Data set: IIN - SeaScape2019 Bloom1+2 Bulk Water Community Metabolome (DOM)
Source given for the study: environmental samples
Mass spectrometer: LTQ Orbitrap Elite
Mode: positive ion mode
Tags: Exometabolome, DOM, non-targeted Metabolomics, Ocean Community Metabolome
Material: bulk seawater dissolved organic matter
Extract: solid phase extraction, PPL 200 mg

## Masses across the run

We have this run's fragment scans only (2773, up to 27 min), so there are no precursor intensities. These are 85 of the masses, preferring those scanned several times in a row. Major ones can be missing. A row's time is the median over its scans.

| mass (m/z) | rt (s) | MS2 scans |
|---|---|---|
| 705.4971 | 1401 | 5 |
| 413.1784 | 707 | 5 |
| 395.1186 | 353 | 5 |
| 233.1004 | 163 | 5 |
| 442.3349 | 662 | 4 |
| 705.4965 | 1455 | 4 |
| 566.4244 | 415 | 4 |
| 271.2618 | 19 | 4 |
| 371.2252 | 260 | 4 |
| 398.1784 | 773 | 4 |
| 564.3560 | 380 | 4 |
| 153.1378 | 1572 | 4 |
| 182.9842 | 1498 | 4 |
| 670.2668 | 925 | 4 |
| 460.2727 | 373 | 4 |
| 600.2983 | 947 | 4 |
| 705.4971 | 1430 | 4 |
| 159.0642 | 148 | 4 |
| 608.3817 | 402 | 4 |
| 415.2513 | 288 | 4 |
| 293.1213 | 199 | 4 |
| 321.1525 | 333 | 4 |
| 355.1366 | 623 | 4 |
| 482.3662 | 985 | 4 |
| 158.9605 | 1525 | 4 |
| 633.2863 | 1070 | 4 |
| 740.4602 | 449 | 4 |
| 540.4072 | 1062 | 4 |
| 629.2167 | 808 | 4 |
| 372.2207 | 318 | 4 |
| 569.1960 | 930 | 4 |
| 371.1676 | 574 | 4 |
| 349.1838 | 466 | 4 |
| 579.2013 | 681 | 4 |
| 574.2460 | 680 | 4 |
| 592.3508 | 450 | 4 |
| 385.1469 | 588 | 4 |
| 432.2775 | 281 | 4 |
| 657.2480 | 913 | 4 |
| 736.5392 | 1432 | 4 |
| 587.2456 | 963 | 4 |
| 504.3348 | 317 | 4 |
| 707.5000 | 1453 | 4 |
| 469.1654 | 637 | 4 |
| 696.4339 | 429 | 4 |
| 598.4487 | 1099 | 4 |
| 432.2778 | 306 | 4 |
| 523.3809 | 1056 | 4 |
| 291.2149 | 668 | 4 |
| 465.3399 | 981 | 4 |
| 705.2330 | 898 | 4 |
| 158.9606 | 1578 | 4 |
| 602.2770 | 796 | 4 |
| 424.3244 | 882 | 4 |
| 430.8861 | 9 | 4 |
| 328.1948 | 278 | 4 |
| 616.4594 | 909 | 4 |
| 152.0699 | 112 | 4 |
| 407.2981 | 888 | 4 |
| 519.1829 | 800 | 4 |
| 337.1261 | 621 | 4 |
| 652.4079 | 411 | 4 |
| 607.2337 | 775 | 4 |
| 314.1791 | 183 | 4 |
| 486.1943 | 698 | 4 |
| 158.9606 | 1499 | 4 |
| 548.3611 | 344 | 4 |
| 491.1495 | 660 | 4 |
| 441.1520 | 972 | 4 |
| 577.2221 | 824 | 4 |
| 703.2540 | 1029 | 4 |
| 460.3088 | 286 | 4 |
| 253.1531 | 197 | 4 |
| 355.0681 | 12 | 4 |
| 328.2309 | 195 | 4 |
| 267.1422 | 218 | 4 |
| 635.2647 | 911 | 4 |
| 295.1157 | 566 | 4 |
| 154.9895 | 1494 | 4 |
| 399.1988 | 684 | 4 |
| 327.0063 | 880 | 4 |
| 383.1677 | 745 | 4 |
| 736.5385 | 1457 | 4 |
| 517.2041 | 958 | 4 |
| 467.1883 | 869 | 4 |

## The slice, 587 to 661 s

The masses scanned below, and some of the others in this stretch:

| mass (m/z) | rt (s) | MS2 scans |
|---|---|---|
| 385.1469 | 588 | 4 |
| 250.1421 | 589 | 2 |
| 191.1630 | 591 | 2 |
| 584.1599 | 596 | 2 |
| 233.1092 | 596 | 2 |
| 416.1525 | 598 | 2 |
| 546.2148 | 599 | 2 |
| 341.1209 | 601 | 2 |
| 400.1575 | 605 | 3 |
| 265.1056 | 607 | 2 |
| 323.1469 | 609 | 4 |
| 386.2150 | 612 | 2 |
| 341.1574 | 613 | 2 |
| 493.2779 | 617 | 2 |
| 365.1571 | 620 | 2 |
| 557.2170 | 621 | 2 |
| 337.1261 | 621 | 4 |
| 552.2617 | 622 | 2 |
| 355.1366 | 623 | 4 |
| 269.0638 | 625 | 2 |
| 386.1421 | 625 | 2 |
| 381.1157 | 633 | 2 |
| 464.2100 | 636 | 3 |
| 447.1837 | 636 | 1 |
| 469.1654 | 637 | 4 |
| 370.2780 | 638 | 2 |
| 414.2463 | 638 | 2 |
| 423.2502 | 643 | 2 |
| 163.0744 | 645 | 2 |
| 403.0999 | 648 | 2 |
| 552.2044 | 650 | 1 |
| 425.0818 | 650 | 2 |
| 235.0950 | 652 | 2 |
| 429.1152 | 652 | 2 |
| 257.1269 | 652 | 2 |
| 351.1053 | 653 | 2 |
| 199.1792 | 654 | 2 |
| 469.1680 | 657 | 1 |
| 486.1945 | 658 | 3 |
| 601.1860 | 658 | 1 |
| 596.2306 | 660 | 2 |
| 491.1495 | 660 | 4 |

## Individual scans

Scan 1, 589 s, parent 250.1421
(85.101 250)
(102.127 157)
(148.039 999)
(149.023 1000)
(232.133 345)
Assigned product ions: 232.133 C14H18NO2+, 149.023 C8H5O3+, 148.039 C8H6NO2+, 102.127 C6H16N+, 85.101 C6H13+. Ion formula C14H20NO3+; adduct and structure open. Confidence 1.00. Likely class: Benzene and substituted derivatives.

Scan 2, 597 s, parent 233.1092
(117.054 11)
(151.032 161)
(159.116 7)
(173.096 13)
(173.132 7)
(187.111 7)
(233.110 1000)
Assigned product ions: 173.132 C13H17+, 159.116 C12H15+, 151.032 C7H7N2S+. Likely formula C13H16N2S ([M+H]+, ion C13H17N2S+). Confidence 0.95.
Chance of each structure for C13H16N2S [M+H]+:
  N-Cyclohexyl-1,3-benzothiazol-2-amine, c1ccc2sc(NC3CCCCC3)nc2c1 (0.33)
  something else (0.67)

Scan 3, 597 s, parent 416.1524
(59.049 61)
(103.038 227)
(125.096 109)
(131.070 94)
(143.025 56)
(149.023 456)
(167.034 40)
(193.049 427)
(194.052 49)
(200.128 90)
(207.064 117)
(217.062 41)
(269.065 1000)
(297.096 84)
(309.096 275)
Fragment formulas: 309.096 C15H17O7+, 269.065 C12H13O7+, 207.064 C11H11O4+, 193.049 C10H9O4+, 149.023 C8H5O3+, 103.038 C4H7O3+. Likely formula C18H22O10 ([M+NH4]+, ion C18H26NO10+). Confidence 0.96.

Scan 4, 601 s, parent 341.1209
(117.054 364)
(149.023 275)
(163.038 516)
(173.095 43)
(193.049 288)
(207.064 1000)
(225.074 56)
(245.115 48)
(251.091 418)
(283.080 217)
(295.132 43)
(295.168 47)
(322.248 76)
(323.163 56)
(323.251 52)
Tentative formulas, best first: C16H21O8+, score 0.79. If right, neutral C16H20O8, [M+H]+. Under C16H21O8+: peaks explained: 251.091 C13H15O5+, 207.064 C11H11O4+, 193.049 C10H9O4+, 163.038 C9H7O3+, 149.023 C8H5O3+, 117.054 C5H9O3+. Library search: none.

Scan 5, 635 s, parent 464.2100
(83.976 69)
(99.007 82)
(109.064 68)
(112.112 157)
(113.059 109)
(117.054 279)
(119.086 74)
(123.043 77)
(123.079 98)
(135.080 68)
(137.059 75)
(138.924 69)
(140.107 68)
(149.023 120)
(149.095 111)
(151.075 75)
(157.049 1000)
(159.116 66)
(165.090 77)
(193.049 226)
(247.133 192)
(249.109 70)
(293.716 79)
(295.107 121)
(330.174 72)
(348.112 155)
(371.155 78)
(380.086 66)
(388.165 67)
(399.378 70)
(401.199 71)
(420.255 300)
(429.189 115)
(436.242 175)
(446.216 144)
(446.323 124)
Assigned ions: 247.133 C15H19O3+, 193.049 C10H9O4+, 157.049 C7H9O4+, 117.054 C5H9O3+. Tentative composition C20H34NO11+. Confidence 0.77.

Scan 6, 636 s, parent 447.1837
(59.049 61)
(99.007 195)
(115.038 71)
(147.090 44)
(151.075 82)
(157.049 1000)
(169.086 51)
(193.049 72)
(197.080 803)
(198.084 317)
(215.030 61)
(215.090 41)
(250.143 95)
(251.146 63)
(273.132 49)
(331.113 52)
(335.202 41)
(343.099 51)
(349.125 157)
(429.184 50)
Tentative composition C20H31O11+. Another ion of the same compound would help confirm this. Confidence 0.73.

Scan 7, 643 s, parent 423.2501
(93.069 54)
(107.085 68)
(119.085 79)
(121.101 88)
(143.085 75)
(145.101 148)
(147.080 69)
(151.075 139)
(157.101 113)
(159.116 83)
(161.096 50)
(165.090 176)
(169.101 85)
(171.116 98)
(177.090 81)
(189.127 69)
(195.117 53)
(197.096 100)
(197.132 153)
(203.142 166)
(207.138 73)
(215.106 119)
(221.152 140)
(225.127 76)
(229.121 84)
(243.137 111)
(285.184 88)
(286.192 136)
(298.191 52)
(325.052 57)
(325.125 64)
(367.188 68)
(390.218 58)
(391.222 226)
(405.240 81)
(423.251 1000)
Precursor loses H2O to 405.240, C4H8 to 367.188. Fragment formulas: 203.142 C14H19O+, 197.132 C15H17+, 165.090 C10H13O2+, 145.101 C11H13+. Ion formula C27H35O4+; adduct and structure open. Confidence 0.97.

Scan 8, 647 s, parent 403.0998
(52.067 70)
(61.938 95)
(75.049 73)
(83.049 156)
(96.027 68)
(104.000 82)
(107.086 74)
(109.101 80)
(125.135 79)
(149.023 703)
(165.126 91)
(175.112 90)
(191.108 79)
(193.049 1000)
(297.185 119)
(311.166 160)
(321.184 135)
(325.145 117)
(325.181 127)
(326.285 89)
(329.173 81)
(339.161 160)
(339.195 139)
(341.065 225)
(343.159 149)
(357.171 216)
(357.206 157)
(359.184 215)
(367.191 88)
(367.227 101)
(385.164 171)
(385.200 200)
Assigned product ions: 341.065 C18H13O7+, 193.049 C10H9O4+, 149.023 C8H5O3+, 109.101 C8H13+, 107.086 C8H11+, 83.049 C5H7O+. Likely formula C20H18O9 ([M+H]+, ion C20H19O9+).

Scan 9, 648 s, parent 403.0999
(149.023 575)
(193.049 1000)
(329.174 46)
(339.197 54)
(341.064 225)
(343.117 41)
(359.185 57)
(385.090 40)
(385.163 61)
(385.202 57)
Likely formula C20H18O9 ([M+H]+, ion C20H19O9+). Confidence 0.97.
Chance of each structure for C20H18O9 [M+H]+:
  O=C(O)c1ccc(C(=O)OCCOC(=O)c2ccc(C(=O)OCCO)cc2)cc1 (0.25)
  O=C(O)c1ccccc1C(=O)OCCOCCOC(=O)c1ccccc1C(=O)O (0.05)
  O=C(O)c1ccccc1C(=O)OCCOC(=O)c1ccccc1C(=O)OCCO (in silico) (0.03)
  something else (0.67)

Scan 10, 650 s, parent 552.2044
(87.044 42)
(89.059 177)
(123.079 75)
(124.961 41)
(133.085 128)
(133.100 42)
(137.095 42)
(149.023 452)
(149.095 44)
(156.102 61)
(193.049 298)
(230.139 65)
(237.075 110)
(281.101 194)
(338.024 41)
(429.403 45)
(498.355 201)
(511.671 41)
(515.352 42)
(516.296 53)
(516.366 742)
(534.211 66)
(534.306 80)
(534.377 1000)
Assigned product ions: 281.101 C14H17O6+, 193.049 C10H9O4+, 149.023 C8H5O3+, 89.059 C4H9O2+. Likely formula C26H30O12 ([M+NH4]+, ion C26H34NO12+).

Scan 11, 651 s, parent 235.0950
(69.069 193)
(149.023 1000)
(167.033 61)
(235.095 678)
Assigned ions: 149.023 C8H5O3+, 69.069 C5H9+. Ion formula C13H15O4+; adduct and structure open. Confidence 0.99.

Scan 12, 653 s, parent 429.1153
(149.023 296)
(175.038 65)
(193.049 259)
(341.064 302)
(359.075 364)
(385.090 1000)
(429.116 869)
Fragment formulas: 385.090 C20H17O8+, 359.075 C18H15O8+. Ion formula C22H21O9+; adduct and structure open. Confidence 0.99. Likely class: Carboxylic acids and derivatives.

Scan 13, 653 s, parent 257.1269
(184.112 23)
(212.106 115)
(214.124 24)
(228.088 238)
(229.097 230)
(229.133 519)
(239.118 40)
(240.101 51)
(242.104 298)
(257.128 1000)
Peaks explained: 240.101 C15H14NO2+, 229.133 C14H17N2O+, 229.097 C13H13N2O2+, 212.106 C14H14NO+. Ion formula C15H17N2O2+; adduct and structure open. Confidence 1.00.

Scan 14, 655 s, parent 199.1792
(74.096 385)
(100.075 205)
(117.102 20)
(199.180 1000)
Peaks explained: 117.102 C5H13N2O+, 100.075 C5H10NO+, 74.096 C4H12N+. Likely formula C11H22N2O ([M+H]+, ion C11H23N2O+). Confidence 0.95. Likely class: Organic carbonic acids and derivatives.
Chance of each structure for C11H22N2O [M+H]+:
  3-cyclohexyl-1,1-diethylurea, CCN(CC)C(=O)NC1CCCCC1 (0.20)
  something else (0.80)

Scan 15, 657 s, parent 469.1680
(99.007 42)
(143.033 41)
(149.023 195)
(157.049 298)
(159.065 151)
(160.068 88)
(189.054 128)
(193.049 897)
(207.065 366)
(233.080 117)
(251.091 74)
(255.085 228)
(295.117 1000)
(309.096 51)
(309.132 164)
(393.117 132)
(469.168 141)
Fragments: 295.117 C15H19O6+, 207.065 C11H11O4+, 193.049 C10H9O4+. Ion formula C22H29O11+; adduct and structure open. Confidence 0.92.

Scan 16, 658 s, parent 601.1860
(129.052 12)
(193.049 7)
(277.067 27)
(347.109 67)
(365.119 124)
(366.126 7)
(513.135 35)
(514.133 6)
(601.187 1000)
Assigned product ions: 513.135 C24H26NaO11+, 365.119 C16H22NaO8+, 347.109 C16H20NaO7+, 277.067 C12H14NaO6+, 193.049 C10H9O4+, 129.052 C4H10NaO3+. Likely O=C(OCCOCCO)c1ccccc1C(=O)OCCOCCOC(=O)c1ccccc1C(=O)OCCOCCO (C28H34O13, [M+Na]+). Confidence 0.72. Likely class: Carboxylic acids and derivatives.
Chance of each structure for C28H34O13 [M+Na]+:
  O=C(OCCOCCO)c1ccccc1C(=O)OCCOCCOC(=O)c1ccccc1C(=O)OCCOCCO (0.72)
  something else (0.28)

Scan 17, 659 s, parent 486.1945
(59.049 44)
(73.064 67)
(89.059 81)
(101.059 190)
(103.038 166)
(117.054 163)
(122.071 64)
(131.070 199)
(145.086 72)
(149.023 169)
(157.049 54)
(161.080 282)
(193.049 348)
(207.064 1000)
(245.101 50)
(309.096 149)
Likely formula C22H28O11 ([M+NH4]+, ion C22H32NO11+). Confidence 0.84.

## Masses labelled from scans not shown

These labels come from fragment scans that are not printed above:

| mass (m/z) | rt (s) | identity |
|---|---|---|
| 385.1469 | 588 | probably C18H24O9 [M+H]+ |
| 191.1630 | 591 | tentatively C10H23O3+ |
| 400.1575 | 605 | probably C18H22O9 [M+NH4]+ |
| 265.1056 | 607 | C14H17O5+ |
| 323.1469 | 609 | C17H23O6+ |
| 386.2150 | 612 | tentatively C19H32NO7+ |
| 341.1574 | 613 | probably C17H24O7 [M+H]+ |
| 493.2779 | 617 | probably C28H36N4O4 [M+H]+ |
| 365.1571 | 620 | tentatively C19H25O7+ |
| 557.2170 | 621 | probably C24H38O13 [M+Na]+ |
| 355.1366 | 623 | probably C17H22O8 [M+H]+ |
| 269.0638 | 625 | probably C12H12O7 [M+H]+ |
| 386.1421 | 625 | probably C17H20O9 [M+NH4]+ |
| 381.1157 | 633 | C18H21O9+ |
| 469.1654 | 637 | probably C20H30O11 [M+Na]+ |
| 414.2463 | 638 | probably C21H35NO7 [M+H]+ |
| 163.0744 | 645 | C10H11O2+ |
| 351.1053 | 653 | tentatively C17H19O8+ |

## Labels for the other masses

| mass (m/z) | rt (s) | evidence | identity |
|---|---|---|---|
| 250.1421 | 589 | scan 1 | C14H20NO3+ |
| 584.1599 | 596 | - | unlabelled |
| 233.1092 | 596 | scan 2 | probably C13H16N2S [M+H]+ |
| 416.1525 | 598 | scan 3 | probably C18H22O10 [M+NH4]+ |
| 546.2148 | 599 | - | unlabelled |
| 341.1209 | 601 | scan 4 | unlabelled |
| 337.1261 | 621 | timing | probably [M+H-H2O]+ of the molecule that gives 355.1366 (C17H22O8) |
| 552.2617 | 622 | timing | probably [M+NH4]+ of the molecule that gives 557.2170 (C24H38O13) |
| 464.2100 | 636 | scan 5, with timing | probably [M+NH4]+ of the molecule that gives 469.1654 (C20H30O11) |
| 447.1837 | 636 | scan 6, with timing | probably [M+H]+ of the molecule that gives 469.1654 (C20H30O11) |
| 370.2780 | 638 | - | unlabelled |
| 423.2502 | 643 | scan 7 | C27H35O4+ |
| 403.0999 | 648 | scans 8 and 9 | probably C20H18O9 [M+H]+ |
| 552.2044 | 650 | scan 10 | probably C26H30O12 [M+NH4]+ |
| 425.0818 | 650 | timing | probably [M+Na]+ of the molecule that gives 403.0999 (C20H18O9) |
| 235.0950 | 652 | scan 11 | C13H15O4+ |
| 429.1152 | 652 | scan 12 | C22H21O9+ |
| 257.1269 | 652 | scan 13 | C15H17N2O2+ |
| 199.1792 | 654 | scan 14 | probably C11H22N2O [M+H]+ |
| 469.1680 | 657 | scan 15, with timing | probably [M+H]+ of the molecule that gives 486.1945 (C22H28O11) |
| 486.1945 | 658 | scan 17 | probably C22H28O11 [M+NH4]+ |
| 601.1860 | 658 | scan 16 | likely O=C(OCCOCCO)c1ccccc1C(=O)OCCOCCOC(=O)c1ccccc1C(=O)OCCOCCO, C28H34O13 [M+Na]+, usually a lab contaminant |
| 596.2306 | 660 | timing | probably [M+NH4]+ of the molecule that gives 601.1860 (C28H34O13), usually a lab contaminant |
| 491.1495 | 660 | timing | probably [M+Na]+ of the molecule that gives 486.1945 (C22H28O11) |

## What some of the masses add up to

- At 621 s, 2 masses probably come from one molecule, C24H38O13: 557.2170 [M+Na]+ and 552.2617 [M+NH4]+.
- At 623 s, 2 masses probably come from one molecule, C17H22O8: 355.1366 [M+H]+ and 337.1261 [M+H-H2O]+.
- At 637 s, 3 masses probably come from one molecule, C20H30O11: 469.1654 [M+Na]+, 447.1837 [M+H]+ and 464.2100 [M+NH4]+.
- At 648 s, 2 masses probably come from one molecule, C20H18O9: 403.0999 [M+H]+ and 425.0818 [M+Na]+.
- At 658 s, 3 masses probably come from one molecule, C22H28O11: 486.1945 [M+NH4]+, 469.1680 [M+H]+ and 491.1495 [M+Na]+.
- At 658 s, 2 masses probably come from one molecule, likely O=C(OCCOCCO)c1ccccc1C(=O)OCCOCCOC(=O)c1ccccc1C(=O)OCCOCCO (C28H34O13), usually a lab contaminant: 601.1860 [M+Na]+ and 596.2306 [M+NH4]+.